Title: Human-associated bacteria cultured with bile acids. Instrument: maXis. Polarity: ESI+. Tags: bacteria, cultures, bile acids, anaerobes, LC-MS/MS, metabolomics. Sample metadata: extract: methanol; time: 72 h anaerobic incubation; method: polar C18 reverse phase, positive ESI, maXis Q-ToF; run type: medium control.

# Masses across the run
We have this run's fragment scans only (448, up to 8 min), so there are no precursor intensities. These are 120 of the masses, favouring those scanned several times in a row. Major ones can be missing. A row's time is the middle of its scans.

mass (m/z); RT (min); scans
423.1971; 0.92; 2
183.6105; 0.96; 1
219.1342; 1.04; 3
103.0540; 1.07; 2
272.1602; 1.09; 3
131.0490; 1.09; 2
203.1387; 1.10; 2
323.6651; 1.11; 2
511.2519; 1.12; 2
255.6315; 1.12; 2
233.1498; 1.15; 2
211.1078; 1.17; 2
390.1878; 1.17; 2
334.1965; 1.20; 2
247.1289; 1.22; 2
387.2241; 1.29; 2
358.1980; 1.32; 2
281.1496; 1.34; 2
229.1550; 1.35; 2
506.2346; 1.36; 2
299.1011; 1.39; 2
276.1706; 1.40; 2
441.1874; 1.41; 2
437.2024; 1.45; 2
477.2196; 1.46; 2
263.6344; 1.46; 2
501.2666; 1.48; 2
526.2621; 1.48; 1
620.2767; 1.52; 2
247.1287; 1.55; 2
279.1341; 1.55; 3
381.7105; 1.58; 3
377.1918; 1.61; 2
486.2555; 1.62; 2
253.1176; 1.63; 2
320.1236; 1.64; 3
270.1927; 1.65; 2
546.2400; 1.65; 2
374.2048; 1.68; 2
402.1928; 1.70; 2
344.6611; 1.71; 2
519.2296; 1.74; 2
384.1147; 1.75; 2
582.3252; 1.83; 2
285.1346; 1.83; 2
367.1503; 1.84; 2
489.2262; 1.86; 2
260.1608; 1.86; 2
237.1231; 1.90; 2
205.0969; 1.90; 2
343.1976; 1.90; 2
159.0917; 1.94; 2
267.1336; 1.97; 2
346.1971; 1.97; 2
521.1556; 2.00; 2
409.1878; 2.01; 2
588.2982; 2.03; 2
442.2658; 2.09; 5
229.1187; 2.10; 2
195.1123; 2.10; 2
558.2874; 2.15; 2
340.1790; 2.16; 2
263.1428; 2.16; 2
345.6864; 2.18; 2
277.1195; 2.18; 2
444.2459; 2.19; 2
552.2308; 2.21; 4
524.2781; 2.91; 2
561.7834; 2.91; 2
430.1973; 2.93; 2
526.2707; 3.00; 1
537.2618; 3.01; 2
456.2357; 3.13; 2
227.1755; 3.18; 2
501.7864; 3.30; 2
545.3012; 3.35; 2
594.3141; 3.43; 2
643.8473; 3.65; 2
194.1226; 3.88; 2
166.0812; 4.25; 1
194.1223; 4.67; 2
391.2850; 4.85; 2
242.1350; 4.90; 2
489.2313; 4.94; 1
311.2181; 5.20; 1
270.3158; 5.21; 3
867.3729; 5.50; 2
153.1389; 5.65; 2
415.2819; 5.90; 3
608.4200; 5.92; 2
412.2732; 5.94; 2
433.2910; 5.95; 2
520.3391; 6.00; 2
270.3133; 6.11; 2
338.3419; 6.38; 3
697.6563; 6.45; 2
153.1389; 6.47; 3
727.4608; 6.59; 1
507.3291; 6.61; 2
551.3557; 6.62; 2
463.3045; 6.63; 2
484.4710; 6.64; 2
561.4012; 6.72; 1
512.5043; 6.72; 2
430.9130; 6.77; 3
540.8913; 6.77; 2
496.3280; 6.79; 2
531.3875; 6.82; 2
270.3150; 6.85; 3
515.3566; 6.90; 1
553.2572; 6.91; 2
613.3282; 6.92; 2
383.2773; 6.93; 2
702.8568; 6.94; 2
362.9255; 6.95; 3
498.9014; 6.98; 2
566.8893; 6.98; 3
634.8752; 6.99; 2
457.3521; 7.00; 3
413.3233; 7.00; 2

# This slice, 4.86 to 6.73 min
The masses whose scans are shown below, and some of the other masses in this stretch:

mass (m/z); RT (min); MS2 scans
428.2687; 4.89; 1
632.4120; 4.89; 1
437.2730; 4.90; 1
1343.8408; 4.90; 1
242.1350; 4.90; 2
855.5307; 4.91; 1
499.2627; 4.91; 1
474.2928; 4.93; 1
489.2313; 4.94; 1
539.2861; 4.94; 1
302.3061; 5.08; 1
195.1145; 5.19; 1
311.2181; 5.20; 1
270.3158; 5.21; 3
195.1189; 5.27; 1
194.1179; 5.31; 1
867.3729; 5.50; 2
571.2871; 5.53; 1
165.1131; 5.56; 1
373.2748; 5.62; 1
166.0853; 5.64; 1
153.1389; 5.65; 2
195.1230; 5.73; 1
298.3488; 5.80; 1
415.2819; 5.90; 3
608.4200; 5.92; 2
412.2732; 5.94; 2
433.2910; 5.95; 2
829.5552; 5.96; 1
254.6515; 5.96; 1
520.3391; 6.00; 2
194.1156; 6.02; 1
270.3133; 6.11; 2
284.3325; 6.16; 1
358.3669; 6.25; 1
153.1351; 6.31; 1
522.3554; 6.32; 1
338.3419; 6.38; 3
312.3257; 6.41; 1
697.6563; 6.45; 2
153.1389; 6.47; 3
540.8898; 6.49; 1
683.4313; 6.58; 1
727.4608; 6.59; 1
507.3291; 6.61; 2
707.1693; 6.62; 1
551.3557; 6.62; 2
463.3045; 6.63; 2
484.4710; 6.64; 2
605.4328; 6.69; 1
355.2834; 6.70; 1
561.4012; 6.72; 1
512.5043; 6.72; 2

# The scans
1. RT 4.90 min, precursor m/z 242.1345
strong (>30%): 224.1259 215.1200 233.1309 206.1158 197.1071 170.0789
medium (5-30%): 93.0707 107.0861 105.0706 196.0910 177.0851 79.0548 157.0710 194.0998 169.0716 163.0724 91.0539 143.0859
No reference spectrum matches. Formula: undetermined. Fragments with one fitting formula: 107.0861 C8H11+, 105.0706 C8H9+, 93.0707 C7H9+, 79.0548 C6H7+.

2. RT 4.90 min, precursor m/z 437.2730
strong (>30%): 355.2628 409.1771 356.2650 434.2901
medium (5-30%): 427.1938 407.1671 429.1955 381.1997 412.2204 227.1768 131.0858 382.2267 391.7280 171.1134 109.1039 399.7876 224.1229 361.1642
Ion formula probably C25H41O4S+. A better scan would help confirm this. Some main peaks are unassigned, so the spectrum may be mixed.

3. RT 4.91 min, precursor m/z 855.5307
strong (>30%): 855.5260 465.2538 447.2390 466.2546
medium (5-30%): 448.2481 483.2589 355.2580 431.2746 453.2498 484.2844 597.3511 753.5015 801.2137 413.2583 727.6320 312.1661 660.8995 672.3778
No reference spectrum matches. Formula: undetermined.

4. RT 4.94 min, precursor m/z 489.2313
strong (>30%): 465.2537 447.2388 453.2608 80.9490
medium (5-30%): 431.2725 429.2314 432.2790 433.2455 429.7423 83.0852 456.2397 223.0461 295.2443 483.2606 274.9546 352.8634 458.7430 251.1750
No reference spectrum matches. Formula: undetermined. Fragments with one fitting formula: 83.0852 C6H11+.

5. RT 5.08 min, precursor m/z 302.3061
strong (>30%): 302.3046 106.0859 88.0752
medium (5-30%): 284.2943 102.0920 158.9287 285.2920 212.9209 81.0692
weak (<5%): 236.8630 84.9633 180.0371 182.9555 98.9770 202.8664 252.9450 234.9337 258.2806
Composition C18H40NO2+; not identified further. Confidence 0.99.
Peak assignments: 81.0692: C6H9+; 88.0752: C4H10NO+; 102.0920: C5H12NO+; 106.0859: C4H12NO2+ loss of C14H28; 258.2806: C16H36NO+ loss of C2H4O; 284.2943: C18H38NO+ loss of H2O; 302.3046: C18H40NO2+ precursor

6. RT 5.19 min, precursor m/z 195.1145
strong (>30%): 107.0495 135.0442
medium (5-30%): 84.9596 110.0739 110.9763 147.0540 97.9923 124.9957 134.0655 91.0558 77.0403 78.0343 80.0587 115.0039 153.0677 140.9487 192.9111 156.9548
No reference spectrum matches. Formula: undetermined. Fragments with one fitting formula: 107.0495 C7H7O+, 78.0343 C5H4N+.

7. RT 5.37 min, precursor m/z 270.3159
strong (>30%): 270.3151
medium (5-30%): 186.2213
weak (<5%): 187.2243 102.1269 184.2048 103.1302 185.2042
Composition C18H40N+; not identified further. Confidence 0.97. Likely class: Organonitrogen compounds. A better scan would help confirm this.
Peak assignments: 102.1269: C6H16N+ loss of C12H24; 186.2213: C12H28N+ loss of C6H12; 270.3151: C18H40N+ precursor

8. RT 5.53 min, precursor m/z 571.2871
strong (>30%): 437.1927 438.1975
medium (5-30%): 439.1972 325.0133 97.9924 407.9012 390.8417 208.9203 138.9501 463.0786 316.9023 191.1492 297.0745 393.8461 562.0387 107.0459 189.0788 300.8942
Ion formula probably C32H43O9+. A better scan would help confirm this.

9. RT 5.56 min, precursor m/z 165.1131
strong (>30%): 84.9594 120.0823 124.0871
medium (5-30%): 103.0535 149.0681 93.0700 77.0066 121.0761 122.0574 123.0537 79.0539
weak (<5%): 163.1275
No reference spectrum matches. Formula: undetermined. Fragments with one fitting formula: 121.0761 C7H9N2+, 93.0700 C7H9+.

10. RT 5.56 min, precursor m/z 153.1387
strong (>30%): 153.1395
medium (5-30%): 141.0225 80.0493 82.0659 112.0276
Composition C9H17N2+; not identified further. Confidence 0.97.
Peak assignments: 80.0493: C5H6N+ loss of C4H11N; 82.0659: C5H8N+ loss of C4H9N; 153.1395: C9H17N2+ precursor

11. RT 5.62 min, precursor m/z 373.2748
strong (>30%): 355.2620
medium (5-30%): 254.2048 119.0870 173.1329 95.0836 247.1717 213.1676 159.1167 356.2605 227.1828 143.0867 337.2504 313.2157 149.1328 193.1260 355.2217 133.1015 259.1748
Composition C24H37O3+; not identified further.

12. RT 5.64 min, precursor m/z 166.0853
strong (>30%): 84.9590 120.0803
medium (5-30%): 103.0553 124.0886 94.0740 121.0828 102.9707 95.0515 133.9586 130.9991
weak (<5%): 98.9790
Ion formula probably C9H12NO2+. A better scan would help confirm this. Some main peaks are unassigned, so the spectrum may be mixed.

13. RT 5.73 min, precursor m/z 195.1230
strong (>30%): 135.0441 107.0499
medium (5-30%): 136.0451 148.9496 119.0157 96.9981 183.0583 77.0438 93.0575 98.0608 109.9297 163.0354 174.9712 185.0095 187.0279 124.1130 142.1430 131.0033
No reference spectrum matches. Formula: undetermined. Fragments with one fitting formula: 98.0608 C5H8NO+.

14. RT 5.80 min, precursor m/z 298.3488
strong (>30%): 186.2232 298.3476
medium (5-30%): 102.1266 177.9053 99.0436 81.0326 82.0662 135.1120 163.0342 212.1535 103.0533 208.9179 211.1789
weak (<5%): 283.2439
Composition C20H44N+; not identified further. A better scan would help confirm this.

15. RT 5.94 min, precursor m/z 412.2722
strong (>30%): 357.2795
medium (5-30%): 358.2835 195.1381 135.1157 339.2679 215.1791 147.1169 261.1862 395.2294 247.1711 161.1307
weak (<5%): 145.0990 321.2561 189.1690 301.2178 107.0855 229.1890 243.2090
Ion formula probably C22H38NO6+. A better scan would help confirm this. Some main peaks are unassigned, so the spectrum may be mixed.

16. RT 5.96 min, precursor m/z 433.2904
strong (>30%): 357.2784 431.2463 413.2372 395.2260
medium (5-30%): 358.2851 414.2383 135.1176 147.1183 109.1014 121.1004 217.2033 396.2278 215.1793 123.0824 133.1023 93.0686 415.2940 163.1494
Ion formula probably C24H42NaO5+. Another ion of the same compound would help confirm this. Some main peaks are unassigned, so the spectrum may be mixed.

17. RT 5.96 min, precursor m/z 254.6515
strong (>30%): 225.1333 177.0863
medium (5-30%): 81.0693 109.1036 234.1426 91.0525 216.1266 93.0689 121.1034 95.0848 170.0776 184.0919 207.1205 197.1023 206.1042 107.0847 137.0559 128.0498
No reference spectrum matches. Formula: undetermined.

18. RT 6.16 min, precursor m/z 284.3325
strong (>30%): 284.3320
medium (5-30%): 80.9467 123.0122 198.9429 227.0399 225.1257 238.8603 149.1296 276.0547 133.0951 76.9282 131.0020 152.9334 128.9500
Ion formula probably C19H42N+. A better scan would help confirm this.

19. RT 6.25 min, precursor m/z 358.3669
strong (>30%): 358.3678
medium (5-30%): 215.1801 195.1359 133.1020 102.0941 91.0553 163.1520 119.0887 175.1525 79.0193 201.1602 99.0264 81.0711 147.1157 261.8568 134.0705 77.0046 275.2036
Composition C22H48NO2+; not identified further. A better scan would help confirm this.

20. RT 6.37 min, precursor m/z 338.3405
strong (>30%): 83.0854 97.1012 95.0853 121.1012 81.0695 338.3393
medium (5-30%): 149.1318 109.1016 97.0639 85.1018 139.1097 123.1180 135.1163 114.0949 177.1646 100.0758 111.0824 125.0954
Likely formula C22H43NO ([M+H]+, ion C22H44NO+). Confidence 0.94.
Peak assignments: 81.0695: C6H9+; 83.0854: C6H11+; 85.1018: C6H13+; 95.0853: C7H11+; 97.0639: C6H9O+; 97.1012: C7H13+; 100.0758: C5H10NO+; 109.1016: C8H13+; 121.1012: C9H13+; 125.0954: C8H13O+; 135.1163: C10H15+; 149.1318: C11H17+; 177.1646: C13H21+; 338.3393: C22H44NO+ precursor

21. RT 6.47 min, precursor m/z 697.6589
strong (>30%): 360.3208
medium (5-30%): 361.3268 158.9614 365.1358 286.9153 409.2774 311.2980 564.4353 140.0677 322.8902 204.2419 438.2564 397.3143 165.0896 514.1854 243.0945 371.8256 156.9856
Appears at about the same time as scan 20, and together they fit one molecule, C22H43NO, as [M+H]+ there and [2M+Na]+ here. The ion is then C44H86N2NaO2+.

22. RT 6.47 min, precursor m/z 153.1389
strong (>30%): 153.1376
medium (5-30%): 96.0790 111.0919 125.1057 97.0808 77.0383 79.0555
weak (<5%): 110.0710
Composition C9H17N2+; not identified further. A better scan would help confirm this.

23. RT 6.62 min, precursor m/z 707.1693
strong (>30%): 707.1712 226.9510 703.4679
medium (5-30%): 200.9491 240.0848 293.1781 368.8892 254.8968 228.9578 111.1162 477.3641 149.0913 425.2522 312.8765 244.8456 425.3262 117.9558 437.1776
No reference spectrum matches. Formula: undetermined. Fragments with one fitting formula: 149.0913 C5H13N2O3+, 111.1162 C8H15+.

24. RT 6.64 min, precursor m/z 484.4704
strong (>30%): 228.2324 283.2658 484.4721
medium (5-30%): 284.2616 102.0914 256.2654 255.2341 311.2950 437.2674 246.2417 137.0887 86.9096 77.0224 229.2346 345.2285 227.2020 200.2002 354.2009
Composition C30H62NO3+; not identified further. A better scan would help confirm this. Confidence 0.92.
Peak assignments: 77.0224: C2H5O3+; 102.0914: C5H12NO+; 200.2002: C12H26NO+; 228.2324: C14H30NO+; 246.2417: C14H32NO2+; 311.2950: C20H39O2+ loss of C10H23NO; 484.4721: C30H62NO3+ precursor

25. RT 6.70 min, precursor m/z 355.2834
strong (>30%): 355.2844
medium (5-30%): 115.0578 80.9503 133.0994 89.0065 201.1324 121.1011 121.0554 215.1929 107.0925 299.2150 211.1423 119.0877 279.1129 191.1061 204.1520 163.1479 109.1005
Ion formula probably C21H39O4+. A better scan would help confirm this.

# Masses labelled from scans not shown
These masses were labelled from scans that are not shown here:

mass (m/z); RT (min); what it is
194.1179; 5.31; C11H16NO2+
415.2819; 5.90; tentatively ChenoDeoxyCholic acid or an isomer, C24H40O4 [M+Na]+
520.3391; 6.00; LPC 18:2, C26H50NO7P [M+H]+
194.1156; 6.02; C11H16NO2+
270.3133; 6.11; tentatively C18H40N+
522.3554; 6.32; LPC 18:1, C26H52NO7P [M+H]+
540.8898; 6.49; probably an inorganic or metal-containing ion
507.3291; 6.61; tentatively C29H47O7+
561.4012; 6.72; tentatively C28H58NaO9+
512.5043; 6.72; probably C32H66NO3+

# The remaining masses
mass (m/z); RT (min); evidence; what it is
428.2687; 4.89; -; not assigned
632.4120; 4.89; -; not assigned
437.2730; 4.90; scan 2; tentatively C25H41O4S+ (the spectrum may be mixed)
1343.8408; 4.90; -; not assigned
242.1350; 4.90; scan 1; not assigned
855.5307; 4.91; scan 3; not assigned
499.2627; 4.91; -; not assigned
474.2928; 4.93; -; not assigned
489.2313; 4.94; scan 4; not assigned
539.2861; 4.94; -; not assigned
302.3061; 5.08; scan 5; C18H40NO2+
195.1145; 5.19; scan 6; not assigned
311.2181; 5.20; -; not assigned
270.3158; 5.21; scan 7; probably C18H40N+
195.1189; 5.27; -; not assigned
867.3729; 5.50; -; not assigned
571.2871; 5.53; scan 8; tentatively C32H43O9+
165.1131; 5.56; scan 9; not assigned
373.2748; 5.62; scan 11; probably C24H37O3+
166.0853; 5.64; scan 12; tentatively C9H12NO2+ (the spectrum may be mixed)
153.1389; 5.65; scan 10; C9H17N2+
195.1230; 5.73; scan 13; not assigned
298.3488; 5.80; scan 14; probably C20H44N+
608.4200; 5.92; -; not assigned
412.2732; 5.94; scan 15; tentatively C22H38NO6+ (the spectrum may be mixed)
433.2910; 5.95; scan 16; tentatively C24H42NaO5+ (the spectrum may be mixed)
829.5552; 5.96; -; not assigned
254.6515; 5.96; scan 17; not assigned
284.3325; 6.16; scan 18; tentatively C19H42N+
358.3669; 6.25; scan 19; probably C22H48NO2+
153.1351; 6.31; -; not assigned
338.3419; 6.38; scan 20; probably C22H43NO [M+H]+
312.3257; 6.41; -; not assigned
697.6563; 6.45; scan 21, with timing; probably [2M+Na]+ of the molecule that gives 338.3419 (C22H43NO)
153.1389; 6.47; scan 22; probably C9H17N2+
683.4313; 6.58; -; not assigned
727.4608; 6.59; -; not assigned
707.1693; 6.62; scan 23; not assigned
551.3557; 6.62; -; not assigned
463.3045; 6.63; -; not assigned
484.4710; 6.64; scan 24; probably C30H62NO3+
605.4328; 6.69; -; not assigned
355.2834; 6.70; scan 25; tentatively C21H39O4+

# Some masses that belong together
- At 6.38 min, 2 masses probably come from one molecule, C22H43NO: 338.3419 [M+H]+ and 697.6563 [2M+Na]+.